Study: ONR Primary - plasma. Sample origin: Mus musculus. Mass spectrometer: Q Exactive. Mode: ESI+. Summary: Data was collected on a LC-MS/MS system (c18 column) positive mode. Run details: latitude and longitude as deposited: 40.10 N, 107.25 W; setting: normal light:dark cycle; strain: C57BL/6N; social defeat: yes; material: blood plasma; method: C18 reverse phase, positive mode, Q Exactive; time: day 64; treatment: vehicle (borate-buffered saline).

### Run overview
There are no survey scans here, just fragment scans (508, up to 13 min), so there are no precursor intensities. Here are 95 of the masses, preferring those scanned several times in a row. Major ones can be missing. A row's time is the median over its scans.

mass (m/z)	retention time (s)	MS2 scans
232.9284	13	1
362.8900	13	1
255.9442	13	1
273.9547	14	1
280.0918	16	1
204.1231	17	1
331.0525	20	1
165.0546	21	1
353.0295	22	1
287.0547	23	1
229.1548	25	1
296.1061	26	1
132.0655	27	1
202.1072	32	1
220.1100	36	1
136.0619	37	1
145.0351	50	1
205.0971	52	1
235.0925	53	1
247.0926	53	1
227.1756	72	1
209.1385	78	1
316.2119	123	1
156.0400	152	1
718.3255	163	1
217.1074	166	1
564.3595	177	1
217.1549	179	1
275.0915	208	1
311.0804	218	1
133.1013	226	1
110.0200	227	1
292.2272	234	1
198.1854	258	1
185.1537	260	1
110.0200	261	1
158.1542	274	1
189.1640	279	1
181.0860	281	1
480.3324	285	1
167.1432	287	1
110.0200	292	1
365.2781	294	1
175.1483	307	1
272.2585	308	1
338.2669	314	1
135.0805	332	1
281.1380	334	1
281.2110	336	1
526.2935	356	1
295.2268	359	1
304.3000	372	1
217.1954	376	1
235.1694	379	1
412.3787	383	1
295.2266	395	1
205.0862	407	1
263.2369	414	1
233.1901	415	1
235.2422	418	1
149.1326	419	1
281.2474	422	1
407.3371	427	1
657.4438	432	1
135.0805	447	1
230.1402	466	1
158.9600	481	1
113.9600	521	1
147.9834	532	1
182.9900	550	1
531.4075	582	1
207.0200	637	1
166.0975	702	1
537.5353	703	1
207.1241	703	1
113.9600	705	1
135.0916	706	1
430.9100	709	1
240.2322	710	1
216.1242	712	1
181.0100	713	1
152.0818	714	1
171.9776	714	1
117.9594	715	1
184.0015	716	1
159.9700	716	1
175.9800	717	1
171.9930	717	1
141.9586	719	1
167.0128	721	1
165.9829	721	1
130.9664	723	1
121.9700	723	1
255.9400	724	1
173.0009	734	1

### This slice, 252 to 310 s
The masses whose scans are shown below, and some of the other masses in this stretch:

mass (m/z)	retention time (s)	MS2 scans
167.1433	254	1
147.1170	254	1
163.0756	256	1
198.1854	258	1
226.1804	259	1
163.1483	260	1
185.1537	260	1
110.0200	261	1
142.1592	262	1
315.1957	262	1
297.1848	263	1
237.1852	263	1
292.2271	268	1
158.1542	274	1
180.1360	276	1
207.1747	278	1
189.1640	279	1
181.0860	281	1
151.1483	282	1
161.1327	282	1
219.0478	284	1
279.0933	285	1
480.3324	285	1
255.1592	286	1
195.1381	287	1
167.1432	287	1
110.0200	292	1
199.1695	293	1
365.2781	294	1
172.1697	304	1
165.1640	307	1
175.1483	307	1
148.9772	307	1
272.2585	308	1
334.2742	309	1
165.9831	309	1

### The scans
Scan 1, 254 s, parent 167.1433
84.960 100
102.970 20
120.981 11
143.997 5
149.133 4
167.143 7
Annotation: Ion formula probably C11H19O+. This ion alone may not settle the call. Some main peaks are unassigned, so the spectrum may be mixed.

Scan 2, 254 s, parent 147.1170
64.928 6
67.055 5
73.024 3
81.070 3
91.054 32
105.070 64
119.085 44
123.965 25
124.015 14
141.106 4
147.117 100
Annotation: Composition C11H15+; not identified further.
Peak formulas, by exact mass: 67.055 C5H7+ (loss of C6H8); 81.070 C6H9+ (loss of C5H6); 91.054 C7H7+ (loss of C4H8); 105.070 C8H9+ (loss of C3H6); 119.085 C9H11+ (loss of C2H4); 147.117 C11H15+ precursor

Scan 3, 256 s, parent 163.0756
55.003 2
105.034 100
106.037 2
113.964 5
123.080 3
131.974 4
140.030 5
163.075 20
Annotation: Composition C10H11O2+; not identified further.
Structure candidates, most likely first: 5% 3-hydroxypropyl benzoate, O=C(OCCCO)c1ccccc1 as [M+H-H2O]+; 5% Benzoylacetone, CC(=O)CC(=O)c1ccccc1 as [M+H]+; 4% Allyl benzoate, C=CCOC(=O)c1ccccc1 as [M+H]+; 86% not listed
Peak formulas, by exact mass: 105.034 C7H5O+ (loss of C3H6O); 163.075 C10H11O2+ precursor

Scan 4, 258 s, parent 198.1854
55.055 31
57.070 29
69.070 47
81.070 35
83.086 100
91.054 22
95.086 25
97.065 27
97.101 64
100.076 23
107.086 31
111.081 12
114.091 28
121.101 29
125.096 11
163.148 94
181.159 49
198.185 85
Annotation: Composition C12H24NO+; not identified further.
Structure candidates for C12H25NO2 [M+H-H2O]+, most likely first: 7% 3-hydroxydodecanamide, CCCCCCCCCC(O)CC(N)=O; 3% CCCCCCC(O)CCCCC(N)=O (in silico); 90% not listed
Peak formulas, by exact mass: 55.055 C4H7+ (loss of C8H17NO); 57.070 C4H9+ (loss of C8H15NO); 69.070 C5H9+ (loss of C7H15NO); 81.070 C6H9+ (loss of C6H15NO); 83.086 C6H11+ (loss of C6H13NO); 91.054 C7H7+; 95.086 C7H11+ (loss of C5H13NO); 97.065 C6H9O+ (loss of C6H15N); 97.101 C7H13+ (loss of C5H11NO); 100.076 C5H10NO+ (loss of C7H14); 107.086 C8H11+; 111.081 C7H11O+ (loss of C5H13N); 114.091 C6H12NO+ (loss of C6H12); 121.101 C9H13+; 125.096 C8H13O+ (loss of C4H11N); 163.148 C12H19+ (loss of H2O + NH3); 181.159 C12H21O+ (loss of NH3); 198.185 C12H24NO+ precursor

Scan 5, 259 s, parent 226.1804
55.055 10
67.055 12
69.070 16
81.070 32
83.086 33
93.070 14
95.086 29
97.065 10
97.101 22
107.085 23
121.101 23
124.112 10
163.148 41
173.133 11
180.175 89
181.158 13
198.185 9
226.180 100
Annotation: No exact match. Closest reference: FA 13:1;O2 ([M+H-H2O]+ 227.1642), shifted by -0.9840 (+HN -O). 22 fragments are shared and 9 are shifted. Ion formula C13H24NO2+. Likely change: O replaced by NH (such as acid to amide). Treat the relationship as a lead only.
Peak formulas, by exact mass: 55.055 C4H7+ (loss of C9H17NO2); 67.055 C5H7+ (loss of C8H17NO2); 69.070 C5H9+ (loss of C8H15NO2); 81.070 C6H9+ (loss of C7H15NO2); 83.086 C6H11+ (loss of C7H13NO2); 93.070 C7H9+ (loss of C6H15NO2); 95.086 C7H11+ (loss of C6H13NO2); 97.065 C6H9O+ (loss of C7H15NO); 97.101 C7H13+ (loss of C6H11NO2); 107.085 C8H11+ (loss of C5H13NO2); 121.101 C9H13+ (loss of C4H11NO2); 124.112 C8H14N+ (loss of C5H10O2); 163.148 C12H19+ (loss of CH5NO2); 180.175 C12H22N+ (loss of CH2O2); 181.158 C12H21O+ (loss of CH3NO); 226.180 C13H24NO2+ precursor

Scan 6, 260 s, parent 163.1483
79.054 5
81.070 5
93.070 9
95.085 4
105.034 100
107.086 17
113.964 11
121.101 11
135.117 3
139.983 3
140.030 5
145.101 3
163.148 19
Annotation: Composition C12H19+; not identified further. Possibly formed in the source. Some main peaks are unassigned, so the spectrum may be mixed.

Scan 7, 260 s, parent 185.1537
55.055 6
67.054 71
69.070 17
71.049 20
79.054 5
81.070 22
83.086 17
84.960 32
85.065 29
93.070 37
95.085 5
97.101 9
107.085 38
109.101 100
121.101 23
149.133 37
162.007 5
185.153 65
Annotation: Composition C11H21O2+; not identified further.
Structure candidates, most likely first: 11% undecane-2,10-dione, CC(=O)CCCCCCCC(C)=O as [M+H]+; 4% 4,6-dihydroxy-9-methyldecan-2-one, CC(=O)CC(O)CC(O)CCC(C)C as [M+H-H2O]+; 85% not listed
Peak formulas, by exact mass: 55.055 C4H7+ (loss of C7H14O2); 67.054 C5H7+ (loss of C6H14O2); 69.070 C5H9+ (loss of C6H12O2); 71.049 C4H7O+ (loss of C7H14O); 79.054 C6H7+; 81.070 C6H9+ (loss of C5H12O2); 83.086 C6H11+ (loss of C5H10O2); 85.065 C5H9O+ (loss of C6H12O); 93.070 C7H9+; 95.085 C7H11+ (loss of C4H10O2); 97.101 C7H13+ (loss of C4H8O2); 107.085 C8H11+; 109.101 C8H13+ (loss of C3H8O2); 121.101 C9H13+; 149.133 C11H17+ (loss of 2 H2O); 185.153 C11H21O2+ precursor

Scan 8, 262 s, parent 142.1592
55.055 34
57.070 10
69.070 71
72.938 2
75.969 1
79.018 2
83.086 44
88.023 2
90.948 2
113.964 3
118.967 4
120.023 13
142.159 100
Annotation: Composition C9H20N+; not identified further.
Peak formulas, by exact mass: 55.055 C4H7+ (loss of C5H13N); 57.070 C4H9+ (loss of C5H11N); 69.070 C5H9+ (loss of C4H11N); 83.086 C6H11+ (loss of C3H9N); 142.159 C9H20N+ precursor

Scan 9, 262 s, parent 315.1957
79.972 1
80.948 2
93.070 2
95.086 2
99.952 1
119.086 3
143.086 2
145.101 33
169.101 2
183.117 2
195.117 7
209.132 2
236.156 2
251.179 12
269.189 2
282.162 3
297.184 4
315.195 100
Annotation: Composition C20H27O3+; not identified further.
Peak formulas, by exact mass: 93.070 C7H9+; 95.086 C7H11+; 119.086 C9H11+ (loss of C11H16O3); 143.086 C11H11+ (loss of C9H16O3); 145.101 C11H13+ (loss of C9H14O3); 169.101 C13H13+ (loss of C7H14O3); 183.117 C14H15+ (loss of C6H12O3); 195.117 C15H15+ (loss of C5H12O3); 209.132 C16H17+ (loss of C4H10O3); 251.179 C19H23+ (loss of CH2O2 + H2O); 297.184 C20H25O2+ (loss of H2O); 315.195 C20H27O3+ precursor

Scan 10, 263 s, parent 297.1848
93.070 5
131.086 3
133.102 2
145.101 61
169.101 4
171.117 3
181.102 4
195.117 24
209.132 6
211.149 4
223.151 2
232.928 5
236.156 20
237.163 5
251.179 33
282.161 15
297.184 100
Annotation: Composition C20H25O2+; not identified further.
Peak formulas, by exact mass: 93.070 C7H9+; 131.086 C10H11+ (loss of C10H14O2); 133.102 C10H13+ (loss of C10H12O2); 145.101 C11H13+ (loss of C9H12O2); 169.101 C13H13+ (loss of C7H12O2); 171.117 C13H15+ (loss of C7H10O2); 181.102 C14H13+ (loss of C6H12O2); 195.117 C15H15+ (loss of C5H10O2); 209.132 C16H17+ (loss of C4H8O2); 236.156 C18H20+•; 237.163 C18H21+ (loss of C2H4O2); 251.179 C19H23+ (loss of CH2O2); 282.161 C19H22O2+•; 297.184 C20H25O2+ precursor

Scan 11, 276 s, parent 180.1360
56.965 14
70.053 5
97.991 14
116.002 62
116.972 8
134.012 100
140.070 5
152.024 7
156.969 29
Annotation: Composition C9H19NNaO+; not identified further. This ion alone may not settle the call. Some main peaks are unassigned, so the spectrum may be mixed.

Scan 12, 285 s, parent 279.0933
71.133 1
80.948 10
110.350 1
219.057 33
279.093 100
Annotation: Ion formula probably C18H16OP+.

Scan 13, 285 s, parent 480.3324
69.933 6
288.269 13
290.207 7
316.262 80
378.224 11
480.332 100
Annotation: Ion formula probably C27H46NO6+.
Peak formulas, by exact mass: 288.269 C20H34N+ (loss of C7H12O6); 316.262 C21H34NO+ (loss of C6H12O5); 480.332 C27H46NO6+ precursor

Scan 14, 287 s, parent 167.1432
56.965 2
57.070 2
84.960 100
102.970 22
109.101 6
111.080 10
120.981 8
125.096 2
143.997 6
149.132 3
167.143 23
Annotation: Composition C11H19O+; not identified further. A better scan would help confirm this. Some main peaks are unassigned, so the spectrum may be mixed.

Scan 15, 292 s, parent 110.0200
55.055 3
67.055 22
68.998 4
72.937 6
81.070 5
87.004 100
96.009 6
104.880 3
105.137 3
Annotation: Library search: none. Formula: undetermined.

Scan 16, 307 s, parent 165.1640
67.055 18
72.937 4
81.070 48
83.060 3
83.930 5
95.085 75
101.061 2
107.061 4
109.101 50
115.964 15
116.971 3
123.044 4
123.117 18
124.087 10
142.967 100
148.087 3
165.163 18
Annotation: Ion formula probably C12H21+.
Peak formulas, by exact mass: 67.055 C5H7+ (loss of C7H14); 81.070 C6H9+ (loss of C6H12); 95.085 C7H11+ (loss of C5H10); 109.101 C8H13+ (loss of C4H8); 123.117 C9H15+ (loss of C3H6); 165.163 C12H21+ precursor

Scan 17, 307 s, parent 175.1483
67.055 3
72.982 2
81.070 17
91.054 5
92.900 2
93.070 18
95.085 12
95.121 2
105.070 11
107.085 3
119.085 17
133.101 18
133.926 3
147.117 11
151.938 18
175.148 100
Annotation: Composition C13H19+; not identified further.
Peak formulas, by exact mass: 67.055 C5H7+ (loss of C8H12); 81.070 C6H9+ (loss of C7H10); 91.054 C7H7+ (loss of C6H12); 93.070 C7H9+ (loss of C6H10); 95.085 C7H11+ (loss of C6H8); 105.070 C8H9+ (loss of C5H10); 107.085 C8H11+ (loss of C5H8); 119.085 C9H11+ (loss of C4H8); 133.101 C10H13+ (loss of C3H6); 147.117 C11H15+ (loss of C2H4); 175.148 C13H19+ precursor

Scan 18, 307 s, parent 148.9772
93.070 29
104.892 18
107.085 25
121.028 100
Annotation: Probably not a sample metabolite as such: iron adduct ion, FeC2H7NO3+. A better scan would help confirm this.

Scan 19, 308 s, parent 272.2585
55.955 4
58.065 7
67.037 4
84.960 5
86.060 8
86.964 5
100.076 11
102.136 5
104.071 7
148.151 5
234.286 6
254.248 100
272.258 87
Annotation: C16H34NO2+; most likely C16H33NO2 as [M+H]+. No structure assigned.
Structure candidates for C16H33NO2 [M+H]+, most likely first: 11% CCCCCCCCCCCCN1CCOC(O)C1 (in silico); 89% not listed
Peak formulas, by exact mass: 58.065 C3H8N+; 86.060 C4H8NO+ (loss of C12H26O); 100.076 C5H10NO+ (loss of C11H24O); 104.071 C4H10NO2+ (loss of C12H24); 254.248 C16H32NO+ (loss of H2O); 272.258 C16H34NO2+ precursor

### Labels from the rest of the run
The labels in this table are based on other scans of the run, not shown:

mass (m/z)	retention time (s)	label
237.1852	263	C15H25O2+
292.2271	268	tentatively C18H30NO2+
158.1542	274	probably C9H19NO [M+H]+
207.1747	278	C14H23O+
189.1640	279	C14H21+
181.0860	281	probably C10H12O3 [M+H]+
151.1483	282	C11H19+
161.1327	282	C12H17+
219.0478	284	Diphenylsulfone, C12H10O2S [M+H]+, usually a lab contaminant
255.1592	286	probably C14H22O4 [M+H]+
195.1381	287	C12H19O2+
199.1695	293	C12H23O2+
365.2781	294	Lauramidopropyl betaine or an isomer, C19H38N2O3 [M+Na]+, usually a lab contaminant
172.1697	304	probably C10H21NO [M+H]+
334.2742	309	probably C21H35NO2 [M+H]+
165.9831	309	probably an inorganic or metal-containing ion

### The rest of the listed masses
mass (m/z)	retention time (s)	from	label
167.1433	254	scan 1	tentatively C11H19O+ (the spectrum may be mixed)
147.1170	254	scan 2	C11H15+
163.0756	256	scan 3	C10H11O2+
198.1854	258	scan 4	C12H24NO+
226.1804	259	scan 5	C13H24NO2+
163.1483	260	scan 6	probably C12H19+ (the spectrum may be mixed)
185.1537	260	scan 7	C11H21O2+
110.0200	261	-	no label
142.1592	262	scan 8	C9H20N+
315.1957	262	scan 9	C20H27O3+
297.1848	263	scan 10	C20H25O2+
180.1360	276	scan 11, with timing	probably [M+Na]+ of the molecule that gives 158.1542 (C9H19NO)
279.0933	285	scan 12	tentatively C18H16OP+
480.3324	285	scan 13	tentatively C27H46NO6+
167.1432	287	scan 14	probably C11H19O+ (the spectrum may be mixed)
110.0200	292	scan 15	no label
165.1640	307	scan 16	tentatively C12H21+
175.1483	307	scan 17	C13H19+
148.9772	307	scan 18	probably an iron adduct ion
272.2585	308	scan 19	probably C16H33NO2 [M+H]+

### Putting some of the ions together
- At 274 s, 2 masses probably come from one molecule, C9H19NO: 158.1542 [M+H]+ and 180.1360 [M+Na]+.